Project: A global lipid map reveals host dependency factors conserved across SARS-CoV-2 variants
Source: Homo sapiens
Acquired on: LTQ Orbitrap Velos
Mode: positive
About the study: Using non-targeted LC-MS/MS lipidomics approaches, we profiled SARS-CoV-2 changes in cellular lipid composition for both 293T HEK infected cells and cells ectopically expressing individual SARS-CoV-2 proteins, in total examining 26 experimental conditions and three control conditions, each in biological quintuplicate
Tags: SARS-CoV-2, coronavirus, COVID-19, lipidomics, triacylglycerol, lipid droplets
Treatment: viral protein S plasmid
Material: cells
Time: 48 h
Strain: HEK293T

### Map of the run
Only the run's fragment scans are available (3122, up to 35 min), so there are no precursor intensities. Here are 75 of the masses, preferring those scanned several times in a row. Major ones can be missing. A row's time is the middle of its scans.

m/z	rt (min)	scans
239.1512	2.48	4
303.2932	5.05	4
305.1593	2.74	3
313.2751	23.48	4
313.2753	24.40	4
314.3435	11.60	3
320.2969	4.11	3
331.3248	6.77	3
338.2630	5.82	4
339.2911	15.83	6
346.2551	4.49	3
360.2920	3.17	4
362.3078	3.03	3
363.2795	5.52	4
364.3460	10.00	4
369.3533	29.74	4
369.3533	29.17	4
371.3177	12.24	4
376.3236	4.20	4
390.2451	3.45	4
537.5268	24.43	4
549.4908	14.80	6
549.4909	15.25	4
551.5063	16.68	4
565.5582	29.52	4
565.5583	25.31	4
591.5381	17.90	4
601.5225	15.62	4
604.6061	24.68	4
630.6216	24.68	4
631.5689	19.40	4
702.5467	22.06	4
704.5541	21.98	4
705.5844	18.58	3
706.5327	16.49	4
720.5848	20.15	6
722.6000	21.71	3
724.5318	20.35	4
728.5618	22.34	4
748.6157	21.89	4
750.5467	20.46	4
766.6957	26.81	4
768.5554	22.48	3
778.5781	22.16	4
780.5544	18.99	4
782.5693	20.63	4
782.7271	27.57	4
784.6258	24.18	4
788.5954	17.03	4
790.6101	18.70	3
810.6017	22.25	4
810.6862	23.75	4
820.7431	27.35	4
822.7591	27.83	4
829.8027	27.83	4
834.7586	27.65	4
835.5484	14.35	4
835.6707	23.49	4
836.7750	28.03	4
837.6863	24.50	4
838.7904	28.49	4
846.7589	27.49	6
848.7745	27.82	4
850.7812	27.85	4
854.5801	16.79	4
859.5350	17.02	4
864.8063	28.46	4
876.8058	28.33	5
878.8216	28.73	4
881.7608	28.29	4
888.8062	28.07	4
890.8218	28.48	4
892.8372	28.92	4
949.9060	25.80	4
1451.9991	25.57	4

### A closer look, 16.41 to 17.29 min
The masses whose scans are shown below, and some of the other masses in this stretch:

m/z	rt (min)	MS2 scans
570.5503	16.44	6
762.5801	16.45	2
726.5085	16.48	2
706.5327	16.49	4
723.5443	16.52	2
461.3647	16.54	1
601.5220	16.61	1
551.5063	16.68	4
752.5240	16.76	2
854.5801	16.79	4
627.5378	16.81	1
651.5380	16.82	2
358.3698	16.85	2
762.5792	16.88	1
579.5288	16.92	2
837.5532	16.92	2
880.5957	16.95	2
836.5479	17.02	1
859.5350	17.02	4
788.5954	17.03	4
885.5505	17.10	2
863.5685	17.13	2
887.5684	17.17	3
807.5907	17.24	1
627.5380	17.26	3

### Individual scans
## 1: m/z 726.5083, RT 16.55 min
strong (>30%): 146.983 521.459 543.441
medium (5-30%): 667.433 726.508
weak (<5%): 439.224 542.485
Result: C38H74NNaO8P+; most likely C38H74NO8P as [M+Na]+. No structure assigned. Class: Glycerophospholipids.
Annotated peaks:
  726.508: C38H74NNaO8P+ (precursor)
  667.433: C35H65NaO8P+ (C3H9N lost)
  543.441: C33H60NaO4+
  521.459: C33H61O4+
  439.224: C21H37NaO6P+
  146.983: C2H5NaO4P+

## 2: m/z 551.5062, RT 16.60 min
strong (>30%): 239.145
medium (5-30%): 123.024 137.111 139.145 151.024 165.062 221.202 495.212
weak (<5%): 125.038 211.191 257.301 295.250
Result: Ion formula probably C35H67O4+.

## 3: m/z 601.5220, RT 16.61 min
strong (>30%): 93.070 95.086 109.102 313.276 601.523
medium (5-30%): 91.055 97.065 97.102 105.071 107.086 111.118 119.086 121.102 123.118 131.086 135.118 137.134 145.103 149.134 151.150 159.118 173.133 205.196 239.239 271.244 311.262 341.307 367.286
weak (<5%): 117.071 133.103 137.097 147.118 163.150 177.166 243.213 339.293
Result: Ion formula probably C39H69O4+.
Annotated peaks:
  601.523: C39H69O4+ (precursor)
  367.286: C22H39O4+
  341.307: C21H41O3+
  313.276: C19H37O3+
  271.244: C20H31+
  243.213: C18H27+
  239.239: C16H31O+
  205.196: C15H25+
  173.133: C13H17+
  163.150: C12H19+
  159.118: C12H15+
  151.150: C11H19+
  149.134: C11H17+
  147.118: C11H15+
  145.103: C11H13+
  137.134: C10H17+
  135.118: C10H15+
  133.103: C10H13+
  131.086: C10H11+
  123.118: C9H15+
  121.102: C9H13+
  119.086: C9H11+
  111.118: C8H15+
  109.102: C8H13+
  107.086: C8H11+
  105.071: C8H9+
  97.102: C7H13+
  97.065: C6H9O+
  95.086: C7H11+
  93.070: C7H9+
  91.055: C7H7+

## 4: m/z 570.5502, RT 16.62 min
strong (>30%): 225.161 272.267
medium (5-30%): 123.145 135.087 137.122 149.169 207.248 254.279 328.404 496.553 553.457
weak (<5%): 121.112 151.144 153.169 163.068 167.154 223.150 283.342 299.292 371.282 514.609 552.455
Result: Ion formula probably C35H72NO4+. A better scan would help confirm this. Some main peaks are unassigned, so the spectrum may be mixed.

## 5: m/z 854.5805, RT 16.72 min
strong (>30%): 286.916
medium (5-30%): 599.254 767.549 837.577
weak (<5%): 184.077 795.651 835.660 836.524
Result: Ion formula probably C43H85NO13P+. A better scan would help confirm this. Some main peaks are unassigned, so the spectrum may be mixed.

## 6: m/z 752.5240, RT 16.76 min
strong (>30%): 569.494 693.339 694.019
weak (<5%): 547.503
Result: The ion is C40H76NNaO8P+. A better scan would help confirm this. Some main peaks are unassigned, so the spectrum may be mixed.

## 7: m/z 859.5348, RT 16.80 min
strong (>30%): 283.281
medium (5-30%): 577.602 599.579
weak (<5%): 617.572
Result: Ion formula probably C43H81NaO13P+. A better scan would help confirm this. Some main peaks are unassigned, so the spectrum may be mixed.

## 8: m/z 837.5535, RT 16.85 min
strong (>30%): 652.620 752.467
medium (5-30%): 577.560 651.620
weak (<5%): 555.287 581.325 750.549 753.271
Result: Ion formula probably C43H82O13P+. This ion alone may not settle the call. Some main peaks are unassigned, so the spectrum may be mixed.

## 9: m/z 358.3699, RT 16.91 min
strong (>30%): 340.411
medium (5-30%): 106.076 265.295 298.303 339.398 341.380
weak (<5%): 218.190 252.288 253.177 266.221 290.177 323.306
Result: Ion formula probably C22H48NO2+.

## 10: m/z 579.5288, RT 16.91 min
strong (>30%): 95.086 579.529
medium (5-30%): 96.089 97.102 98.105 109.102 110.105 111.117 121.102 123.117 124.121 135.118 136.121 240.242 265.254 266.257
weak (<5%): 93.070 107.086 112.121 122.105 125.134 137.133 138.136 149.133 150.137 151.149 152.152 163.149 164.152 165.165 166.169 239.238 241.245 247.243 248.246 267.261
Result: Low-mass fragments fit 165.165 C12H21+, 163.149 C12H19+, 151.149 C11H19+, 149.133 C11H17+, 137.133 C10H17+, 135.118 C10H15+, 125.134 C9H17+, 123.117 C9H15+, 121.102 C9H13+, 111.117 C8H15+, 109.102 C8H13+, 107.086 C8H11+, 97.102 C7H13+, 95.086 C7H11+, 93.070 C7H9+.

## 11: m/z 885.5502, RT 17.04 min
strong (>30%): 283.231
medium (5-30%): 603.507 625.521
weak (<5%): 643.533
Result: Ion formula probably C45H83NaO13P+. A better scan would help confirm this. Some main peaks are unassigned, so the spectrum may be mixed.

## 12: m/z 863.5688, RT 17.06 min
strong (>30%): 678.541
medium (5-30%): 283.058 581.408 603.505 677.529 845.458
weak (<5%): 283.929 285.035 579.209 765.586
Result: A weak lead: PI 36:2, C45H83O13P, [M+H]+. This ion alone may not settle the call.
Annotated peaks:
  678.541: C41H75O5P+•
  677.529: C41H74O5P+
  581.408: C33H57O8+

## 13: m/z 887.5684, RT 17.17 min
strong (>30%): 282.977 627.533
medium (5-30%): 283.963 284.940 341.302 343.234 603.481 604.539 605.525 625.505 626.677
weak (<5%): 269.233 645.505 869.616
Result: Ion formula probably C47H84O13P+.

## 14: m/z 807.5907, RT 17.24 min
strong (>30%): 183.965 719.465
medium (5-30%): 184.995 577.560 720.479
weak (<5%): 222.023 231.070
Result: A weak lead: PC 34:2;O2, C42H80NO10P, [M+NH4]+. A better scan would help confirm this.
Annotated peaks:
  183.965: C2H3NO7P+

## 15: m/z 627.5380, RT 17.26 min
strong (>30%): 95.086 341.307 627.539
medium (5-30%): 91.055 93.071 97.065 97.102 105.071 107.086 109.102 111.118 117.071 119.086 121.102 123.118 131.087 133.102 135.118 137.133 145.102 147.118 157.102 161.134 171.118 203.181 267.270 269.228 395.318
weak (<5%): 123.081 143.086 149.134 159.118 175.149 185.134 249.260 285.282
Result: Ion formula probably C41H71O4+.
Annotated peaks:
  627.539: C41H71O4+ (precursor)
  395.318: C24H43O4+
  341.307: C21H41O3+
  269.228: C20H29+
  267.270: C18H35O+
  203.181: C15H23+
  175.149: C13H19+
  171.118: C13H15+
  161.134: C12H17+
  157.102: C12H13+
  147.118: C11H15+
  145.102: C11H13+
  137.133: C10H17+
  135.118: C10H15+
  133.102: C10H13+
  131.087: C10H11+
  123.118: C9H15+
  123.081: C8H11O+
  121.102: C9H13+
  119.086: C9H11+
  117.071: C9H9+
  111.118: C8H15+
  109.102: C8H13+
  107.086: C8H11+
  105.071: C8H9+
  97.102: C7H13+
  97.065: C6H9O+
  95.086: C7H11+
  93.071: C7H9+
  91.055: C7H7+

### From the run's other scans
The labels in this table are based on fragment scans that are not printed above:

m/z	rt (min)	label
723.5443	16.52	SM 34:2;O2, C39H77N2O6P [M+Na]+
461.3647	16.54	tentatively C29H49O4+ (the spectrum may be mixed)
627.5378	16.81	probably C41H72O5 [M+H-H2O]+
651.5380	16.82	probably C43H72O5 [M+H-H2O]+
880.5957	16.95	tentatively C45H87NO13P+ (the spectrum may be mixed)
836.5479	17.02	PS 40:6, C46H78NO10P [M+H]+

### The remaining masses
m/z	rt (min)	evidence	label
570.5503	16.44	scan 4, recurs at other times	tentatively C35H72NO4+ (the spectrum may be mixed) (perhaps background, or a peak's tail)
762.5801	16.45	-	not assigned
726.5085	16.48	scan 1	probably C38H74NO8P [M+Na]+
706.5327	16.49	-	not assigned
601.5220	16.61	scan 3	tentatively C39H69O4+
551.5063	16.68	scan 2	tentatively C35H67O4+
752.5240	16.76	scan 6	probably C40H76NNaO8P+ (the spectrum may be mixed)
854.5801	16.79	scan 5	tentatively C43H85NO13P+ (the spectrum may be mixed)
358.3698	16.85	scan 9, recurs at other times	tentatively C22H48NO2+ (perhaps background, or a peak's tail)
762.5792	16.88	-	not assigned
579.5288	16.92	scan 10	not assigned
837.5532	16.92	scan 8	tentatively C43H82O13P+ (the spectrum may be mixed)
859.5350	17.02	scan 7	tentatively C43H81NaO13P+ (the spectrum may be mixed)
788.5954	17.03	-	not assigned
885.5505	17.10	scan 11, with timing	probably [M+Na]+ of the molecule that gives 863.5685 (tentatively PI 36:2)
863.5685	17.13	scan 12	tentatively PI 36:2, C45H83O13P [M+H]+
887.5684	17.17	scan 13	tentatively C47H84O13P+
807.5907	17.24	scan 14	tentatively PC 34:2;O2, C42H80NO10P [M+NH4]+
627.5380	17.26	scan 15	tentatively C41H71O4+

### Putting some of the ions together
- At 17.13 min, 2 masses probably come from one molecule, tentatively PI 36:2 (C45H83O13P): 863.5685 [M+H]+ and 885.5505 [M+Na]+.